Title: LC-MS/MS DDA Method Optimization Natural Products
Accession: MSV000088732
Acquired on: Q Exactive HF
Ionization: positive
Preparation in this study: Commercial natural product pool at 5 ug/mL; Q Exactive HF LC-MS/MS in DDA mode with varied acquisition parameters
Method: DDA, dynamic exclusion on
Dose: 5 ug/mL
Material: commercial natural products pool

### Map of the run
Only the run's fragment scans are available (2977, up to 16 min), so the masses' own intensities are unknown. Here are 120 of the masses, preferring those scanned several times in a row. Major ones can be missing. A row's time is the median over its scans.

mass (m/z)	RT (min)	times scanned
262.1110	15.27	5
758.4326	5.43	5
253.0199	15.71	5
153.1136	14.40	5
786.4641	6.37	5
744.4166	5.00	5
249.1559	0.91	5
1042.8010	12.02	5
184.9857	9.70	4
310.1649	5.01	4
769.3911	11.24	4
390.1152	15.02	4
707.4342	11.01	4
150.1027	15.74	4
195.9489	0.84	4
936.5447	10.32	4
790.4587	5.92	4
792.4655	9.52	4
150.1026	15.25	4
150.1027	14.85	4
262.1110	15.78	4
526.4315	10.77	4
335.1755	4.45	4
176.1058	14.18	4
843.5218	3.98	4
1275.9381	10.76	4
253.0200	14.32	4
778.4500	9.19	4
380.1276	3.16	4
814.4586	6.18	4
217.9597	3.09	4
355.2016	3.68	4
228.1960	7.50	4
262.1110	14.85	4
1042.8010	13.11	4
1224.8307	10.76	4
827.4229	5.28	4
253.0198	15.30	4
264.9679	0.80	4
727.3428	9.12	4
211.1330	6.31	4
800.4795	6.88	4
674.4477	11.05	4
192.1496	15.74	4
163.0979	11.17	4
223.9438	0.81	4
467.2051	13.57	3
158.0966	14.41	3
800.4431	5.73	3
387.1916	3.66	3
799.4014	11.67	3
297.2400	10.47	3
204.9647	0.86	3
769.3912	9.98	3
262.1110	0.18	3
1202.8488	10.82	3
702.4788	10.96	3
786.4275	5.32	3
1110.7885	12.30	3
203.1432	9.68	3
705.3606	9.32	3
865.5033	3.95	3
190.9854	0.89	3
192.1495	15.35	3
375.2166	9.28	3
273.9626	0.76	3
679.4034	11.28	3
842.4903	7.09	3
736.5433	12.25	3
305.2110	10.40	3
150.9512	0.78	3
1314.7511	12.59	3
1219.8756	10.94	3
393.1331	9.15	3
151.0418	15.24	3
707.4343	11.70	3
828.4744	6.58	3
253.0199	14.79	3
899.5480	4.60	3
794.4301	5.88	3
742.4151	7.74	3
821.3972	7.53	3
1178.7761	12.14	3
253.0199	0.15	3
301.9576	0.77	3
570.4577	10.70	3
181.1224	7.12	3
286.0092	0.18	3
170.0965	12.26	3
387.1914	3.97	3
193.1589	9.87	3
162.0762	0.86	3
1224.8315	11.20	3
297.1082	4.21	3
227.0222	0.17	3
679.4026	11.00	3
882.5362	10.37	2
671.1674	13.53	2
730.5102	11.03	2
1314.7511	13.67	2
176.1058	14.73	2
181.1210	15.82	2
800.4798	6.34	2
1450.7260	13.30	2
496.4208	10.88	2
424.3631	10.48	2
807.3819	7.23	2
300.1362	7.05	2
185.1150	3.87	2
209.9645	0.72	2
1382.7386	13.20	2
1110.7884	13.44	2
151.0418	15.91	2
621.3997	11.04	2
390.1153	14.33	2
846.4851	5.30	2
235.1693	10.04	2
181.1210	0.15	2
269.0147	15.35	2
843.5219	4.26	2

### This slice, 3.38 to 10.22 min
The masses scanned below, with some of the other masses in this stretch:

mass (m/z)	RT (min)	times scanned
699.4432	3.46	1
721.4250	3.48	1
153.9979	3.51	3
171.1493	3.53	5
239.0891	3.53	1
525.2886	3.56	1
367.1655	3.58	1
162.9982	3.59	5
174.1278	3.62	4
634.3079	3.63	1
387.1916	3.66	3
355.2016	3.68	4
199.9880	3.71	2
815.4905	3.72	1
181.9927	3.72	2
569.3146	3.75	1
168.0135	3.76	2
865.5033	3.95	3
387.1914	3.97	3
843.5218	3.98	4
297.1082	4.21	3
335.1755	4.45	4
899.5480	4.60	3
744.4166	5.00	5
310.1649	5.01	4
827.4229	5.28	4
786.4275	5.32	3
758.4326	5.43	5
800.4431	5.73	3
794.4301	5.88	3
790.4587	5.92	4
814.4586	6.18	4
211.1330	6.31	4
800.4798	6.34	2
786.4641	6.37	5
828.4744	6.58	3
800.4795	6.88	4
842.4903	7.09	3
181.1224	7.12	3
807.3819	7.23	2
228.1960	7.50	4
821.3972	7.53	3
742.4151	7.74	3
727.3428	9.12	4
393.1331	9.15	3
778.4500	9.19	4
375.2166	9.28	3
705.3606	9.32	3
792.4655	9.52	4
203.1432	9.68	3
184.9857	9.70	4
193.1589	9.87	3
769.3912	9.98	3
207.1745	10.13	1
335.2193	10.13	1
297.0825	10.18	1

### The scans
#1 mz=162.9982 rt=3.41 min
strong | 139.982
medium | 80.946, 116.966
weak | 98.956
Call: Likely inorganic or metal-containing ion.

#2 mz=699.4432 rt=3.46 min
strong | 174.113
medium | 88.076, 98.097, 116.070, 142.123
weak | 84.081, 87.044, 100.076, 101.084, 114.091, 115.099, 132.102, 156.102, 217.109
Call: C36H62N2O11, [M+H]+, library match (level 2). SMILES COC1C(O)CC(=O)OC(C)CC=CC=CC(OC2CCC(N(C)C)C(C)O2)C(C)CC(CC=O)C1OC1OC(C)C(O)C(N(C)C)C1O Regioisomers cannot be ruled out by MS2.
Peak formulas, by exact mass: m/z 174.113 C8H16NO3+ from *C1OC(C)C(O)C(N(C)C)C1O; m/z 156.102 C8H14NO2+; m/z 142.123 C8H16NO+ from *C1CCC(N(C)C)C(C)O1; m/z 132.102 C6H14NO2+; m/z 116.070 C5H10NO2+; m/z 114.091 C6H12NO+; m/z 100.076 C5H10NO+; m/z 98.097 C6H12N+; m/z 88.076 C4H10NO+; m/z 84.081 C5H10N+

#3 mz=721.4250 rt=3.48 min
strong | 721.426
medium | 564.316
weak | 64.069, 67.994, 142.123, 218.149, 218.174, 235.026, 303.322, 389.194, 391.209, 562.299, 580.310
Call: Elutes with scan 2, and together they fit one molecule, C36H62N2O11, as [M+H]+ there and [M+Na]+ here. [M+Na]+ of C36H62N2O11; best candidate, uncertain: COC1C(O)CC(=O)OC(C)CC=CC=CC(OC2CCC(N(C)C)C(C)O2)C(C)CC(CC=O)C1OC1OC(C)C(O)C(N(C)C)C1O. Class: Organooxygen compounds. A better scan would help confirm this.
Peak formulas, by exact mass: m/z 721.426 C36H62N2NaO11+ precursor; m/z 580.310 C28H47NNaO10+; m/z 562.299 C28H45NNaO9+; m/z 389.194 C20H30NaO6+; m/z 142.123 C8H16NO+
Structure candidates for C36H62N2O11 [M+Na]+, most likely first: COC1C(O)CC(=O)OC(C)CC=CC=CC(OC2CCC(N(C)C)C(C)O2)C(C)CC(CC=O)C1OC1OC(C)C(O)C(N(C)C)C1O: 0.54; other: 0.46

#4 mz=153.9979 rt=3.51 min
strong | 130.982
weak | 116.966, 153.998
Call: Likely inorganic or metal-containing ion.

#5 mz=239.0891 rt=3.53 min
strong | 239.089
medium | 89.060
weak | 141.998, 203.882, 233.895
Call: Composition C10H16NaO5+; not identified further. Another ion of the same compound would help confirm this.

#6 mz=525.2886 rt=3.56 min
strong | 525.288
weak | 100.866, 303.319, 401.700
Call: Composition C22H46NaO12+; not identified further. Another ion of the same compound would help confirm this.

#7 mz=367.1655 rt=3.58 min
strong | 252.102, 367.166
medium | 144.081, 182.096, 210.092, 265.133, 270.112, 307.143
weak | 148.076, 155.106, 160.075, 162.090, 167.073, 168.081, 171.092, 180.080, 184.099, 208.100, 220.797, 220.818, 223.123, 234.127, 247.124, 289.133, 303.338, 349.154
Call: Likely formula C21H22N2O4 ([M+H]+, ion C21H23N2O4+).
Peak formulas, by exact mass: m/z 367.166 C21H23N2O4+ precursor; m/z 270.112 C16H16NO3+ (C5H7NO lost); m/z 265.133 C17H17N2O+; m/z 252.102 C16H14NO2+; m/z 247.124 C17H15N2+; m/z 234.127 C17H16N+; m/z 223.123 C15H15N2+; m/z 210.092 C14H12NO+; m/z 182.096 C13H12N+; m/z 180.080 C13H10N+; m/z 171.092 C11H11N2+; m/z 168.081 C12H10N+; m/z 167.073 C12H9N+•; m/z 160.075 C10H10NO+; m/z 155.106 C9H15O2+; m/z 148.076 C9H10NO+; m/z 144.081 C10H10N+

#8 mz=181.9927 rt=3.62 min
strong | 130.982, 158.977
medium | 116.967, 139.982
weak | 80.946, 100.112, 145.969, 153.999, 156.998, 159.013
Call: Likely inorganic or metal-containing ion.

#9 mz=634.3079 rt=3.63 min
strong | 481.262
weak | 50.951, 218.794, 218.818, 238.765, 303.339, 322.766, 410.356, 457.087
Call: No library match. Formula candidates: C30H52NO9S2+ 0.11.

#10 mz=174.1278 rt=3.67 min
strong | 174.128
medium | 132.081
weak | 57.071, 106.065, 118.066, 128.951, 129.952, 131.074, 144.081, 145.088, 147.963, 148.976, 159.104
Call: Likely 2,2,4-Trimethyl-1,2-dihydroquinoline, CC1=CC(C)(C)Nc2ccccc21 (C12H15N, [M+H]+). Class: Quinolines and derivatives.
Peak formulas, by exact mass: m/z 174.128 C12H16N+ precursor; m/z 159.104 C11H13N+•; m/z 145.088 C10H11N+•; m/z 144.081 C10H10N+ (C2H6 lost); m/z 132.081 C9H10N+ (C3H6 lost); m/z 131.074 C9H9N+•; m/z 118.066 C8H8N+ (C4H8 lost); m/z 106.065 C7H8N+ (C5H8 lost); m/z 57.071 C4H9+
Structure candidates for C12H15N [M+H]+, most likely first: 2,2,4-Trimethyl-1,2-dihydroquinoline, CC1=CC(C)(C)Nc2ccccc21: 0.88; other: 0.12

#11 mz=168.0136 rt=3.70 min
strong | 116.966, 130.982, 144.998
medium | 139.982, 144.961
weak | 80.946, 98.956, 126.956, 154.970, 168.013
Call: Likely inorganic or metal-containing ion.

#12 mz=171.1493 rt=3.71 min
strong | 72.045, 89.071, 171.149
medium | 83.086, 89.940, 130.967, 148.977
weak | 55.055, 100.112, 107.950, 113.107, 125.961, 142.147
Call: Likely formula C9H18N2O ([M+H]+, ion C9H19N2O+).
Peak formulas, by exact mass: m/z 171.149 C9H19N2O+ precursor; m/z 113.107 C6H13N2+ (C3H6O lost); m/z 100.112 C6H14N+ (C3H5NO lost); m/z 89.071 C3H9N2O+ (C6H10 lost); m/z 83.086 C6H11+ (C3H8N2O lost); m/z 72.045 C3H6NO+ (C6H13N lost); m/z 55.055 C4H7+
Structure candidates for C9H18N2O [M+H]+, most likely first: 3-Cyclohexyl-1,1-dimethylurea, CN(C)C(=O)NC1CCCCC1: 0.49; other: 0.51

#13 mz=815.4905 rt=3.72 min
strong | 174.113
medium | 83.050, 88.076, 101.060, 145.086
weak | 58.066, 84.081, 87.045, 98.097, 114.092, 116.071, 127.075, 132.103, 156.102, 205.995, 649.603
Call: [M+H]+ of C41H70N2O14; best candidate, uncertain: COC1C(O)CC(=O)OC(C)CC=CC=CC(OC2CCC(N)C(C)O2)C(C)CC(CC=O)C1OC1OC(C)C(OC2CC(C)(O)C(O)C(C)O2)C(N(C)C)C1O. Class: Organooxygen compounds.
Peak formulas, by exact mass: m/z 174.113 C8H16NO3+; m/z 156.102 C8H14NO2+; m/z 145.086 C7H13O3+; m/z 132.103 C6H14NO2+; m/z 127.075 C7H11O2+; m/z 116.071 C5H10NO2+; m/z 114.092 C6H12NO+; m/z 101.060 C5H9O2+; m/z 98.097 C6H12N+; m/z 88.076 C4H10NO+; m/z 87.045 C4H7O2+; m/z 84.081 C5H10N+; m/z 83.050 C5H7O+; m/z 58.066 C3H8N+
Structure candidates for C41H70N2O14 [M+H]+, most likely first: COC1C(O)CC(=O)OC(C)CC=CC=CC(OC2CCC(N)C(C)O2)C(C)CC(CC=O)C1OC1OC(C)C(OC2CC(C)(O)C(O)C(C)O2)C(N(C)C)C1O: 0.60; other: 0.40

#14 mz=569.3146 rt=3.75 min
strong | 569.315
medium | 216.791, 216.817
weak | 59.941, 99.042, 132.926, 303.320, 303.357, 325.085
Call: Composition C24H50NaO13+; not identified further. Another ion of the same compound would help confirm this.

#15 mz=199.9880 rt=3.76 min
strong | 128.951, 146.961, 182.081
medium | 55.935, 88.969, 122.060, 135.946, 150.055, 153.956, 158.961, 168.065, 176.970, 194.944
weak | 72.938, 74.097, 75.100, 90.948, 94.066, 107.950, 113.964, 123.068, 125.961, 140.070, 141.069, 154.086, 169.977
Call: Reads as iron adduct ion (FeC5H8N2O3+).

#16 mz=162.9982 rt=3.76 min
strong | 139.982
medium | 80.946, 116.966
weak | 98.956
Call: Likely inorganic or metal-containing ion.

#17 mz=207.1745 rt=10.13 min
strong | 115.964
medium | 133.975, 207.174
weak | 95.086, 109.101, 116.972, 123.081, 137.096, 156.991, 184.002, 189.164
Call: Composition C14H23O+; not identified further. A better scan would help confirm this. Some main peaks are unassigned, so the spectrum may be mixed.

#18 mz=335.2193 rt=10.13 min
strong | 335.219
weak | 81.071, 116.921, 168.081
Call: Ion formula probably C18H32NaO4+.

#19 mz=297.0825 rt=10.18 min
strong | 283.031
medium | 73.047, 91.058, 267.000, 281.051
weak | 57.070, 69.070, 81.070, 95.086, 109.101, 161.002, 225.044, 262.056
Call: Likely siloxane background ion. A better scan would help confirm this.

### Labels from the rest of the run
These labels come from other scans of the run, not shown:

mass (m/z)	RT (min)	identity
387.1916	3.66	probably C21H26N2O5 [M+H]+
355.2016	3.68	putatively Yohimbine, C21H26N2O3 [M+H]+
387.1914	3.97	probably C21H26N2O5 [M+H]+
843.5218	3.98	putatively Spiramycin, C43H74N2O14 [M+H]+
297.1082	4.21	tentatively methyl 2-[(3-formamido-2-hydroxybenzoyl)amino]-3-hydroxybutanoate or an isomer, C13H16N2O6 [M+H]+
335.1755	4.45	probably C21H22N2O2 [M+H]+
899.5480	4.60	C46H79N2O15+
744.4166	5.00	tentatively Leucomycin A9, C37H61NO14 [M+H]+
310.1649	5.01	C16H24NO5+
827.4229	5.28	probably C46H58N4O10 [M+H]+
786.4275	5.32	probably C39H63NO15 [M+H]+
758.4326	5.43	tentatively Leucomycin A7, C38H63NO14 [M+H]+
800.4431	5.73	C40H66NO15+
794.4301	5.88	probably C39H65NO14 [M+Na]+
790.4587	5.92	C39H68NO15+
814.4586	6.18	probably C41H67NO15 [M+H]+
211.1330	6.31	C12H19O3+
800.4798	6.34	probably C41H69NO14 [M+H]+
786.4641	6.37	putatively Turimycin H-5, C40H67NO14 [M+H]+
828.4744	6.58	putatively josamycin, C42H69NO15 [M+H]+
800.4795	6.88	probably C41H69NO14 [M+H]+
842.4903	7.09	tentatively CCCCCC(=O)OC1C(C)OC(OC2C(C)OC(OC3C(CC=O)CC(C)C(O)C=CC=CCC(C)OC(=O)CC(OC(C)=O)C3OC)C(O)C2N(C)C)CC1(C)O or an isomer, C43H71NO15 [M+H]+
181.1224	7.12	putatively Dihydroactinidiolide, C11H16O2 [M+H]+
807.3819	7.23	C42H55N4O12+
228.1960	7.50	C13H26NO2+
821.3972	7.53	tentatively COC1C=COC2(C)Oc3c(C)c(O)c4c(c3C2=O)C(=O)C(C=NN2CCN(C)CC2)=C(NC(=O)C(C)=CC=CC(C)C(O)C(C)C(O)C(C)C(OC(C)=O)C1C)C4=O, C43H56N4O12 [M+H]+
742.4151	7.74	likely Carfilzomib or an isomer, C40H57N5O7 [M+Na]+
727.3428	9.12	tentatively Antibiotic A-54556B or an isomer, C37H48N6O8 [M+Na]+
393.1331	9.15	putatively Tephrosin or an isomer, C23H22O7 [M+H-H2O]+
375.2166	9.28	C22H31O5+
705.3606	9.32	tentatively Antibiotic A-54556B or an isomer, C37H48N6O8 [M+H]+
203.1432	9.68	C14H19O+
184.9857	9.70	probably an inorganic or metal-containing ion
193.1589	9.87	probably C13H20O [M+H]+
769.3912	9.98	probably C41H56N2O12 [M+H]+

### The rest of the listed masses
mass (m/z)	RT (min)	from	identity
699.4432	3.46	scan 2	putatively COC1C(O)CC(=O)OC(C)CC=CC=CC(OC2CCC(N(C)C)C(C)O2)C(C)CC(CC=O)C1OC1OC(C)C(O)C(N(C)C)C1O, C36H62N2O11 [M+H]+
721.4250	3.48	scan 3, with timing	probably [M+Na]+ of the molecule that gives 699.4432 (C36H62N2O11)
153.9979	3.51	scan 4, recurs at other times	probably an inorganic or metal-containing ion (perhaps background, or a peak's tail)
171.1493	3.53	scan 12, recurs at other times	probably C9H18N2O [M+H]+ (perhaps background, or a peak's tail)
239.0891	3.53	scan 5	probably C10H16NaO5+
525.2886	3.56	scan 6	probably C22H46NaO12+
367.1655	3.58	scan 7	probably C21H22N2O4 [M+H]+
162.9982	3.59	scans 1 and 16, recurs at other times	probably an inorganic or metal-containing ion (perhaps background, or a peak's tail)
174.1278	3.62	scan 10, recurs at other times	likely 2,2,4-Trimethyl-1,2-dihydroquinoline, C12H15N [M+H]+, usually a lab contaminant (perhaps background, or a peak's tail)
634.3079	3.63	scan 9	unlabelled
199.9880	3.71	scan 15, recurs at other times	probably an iron adduct ion (perhaps background, or a peak's tail)
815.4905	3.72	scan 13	tentatively COC1C(O)CC(=O)OC(C)CC=CC=CC(OC2CCC(N)C(C)O2)C(C)CC(CC=O)C1OC1OC(C)C(OC2CC(C)(O)C(O)C(C)O2)C(N(C)C)C1O, C41H70N2O14 [M+H]+
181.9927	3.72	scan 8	probably an inorganic or metal-containing ion
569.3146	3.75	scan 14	probably C24H50NaO13+
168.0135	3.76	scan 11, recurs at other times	probably an inorganic or metal-containing ion (perhaps background, or a peak's tail)
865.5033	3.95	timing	probably [M+Na]+ of the molecule that gives 843.5218 (putatively Spiramycin)
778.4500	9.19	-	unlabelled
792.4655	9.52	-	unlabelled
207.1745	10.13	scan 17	probably C14H23O+ (the spectrum may be mixed)
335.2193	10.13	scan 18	tentatively C18H32NaO4+
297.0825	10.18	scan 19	probably a siloxane background ion

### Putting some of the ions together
- At 3.46 min, 2 masses probably come from one molecule, putatively COC1C(O)CC(=O)OC(C)CC=CC=CC(OC2CCC(N(C)C)C(C)O2)C(C)CC(CC=O)C1OC1OC(C)C(O)C(N(C)C)C1O (C36H62N2O11): 699.4432 [M+H]+ and 721.4250 [M+Na]+.
- At 3.98 min, 2 masses probably come from one molecule, putatively Spiramycin (C43H74N2O14): 843.5218 [M+H]+ and 865.5033 [M+Na]+.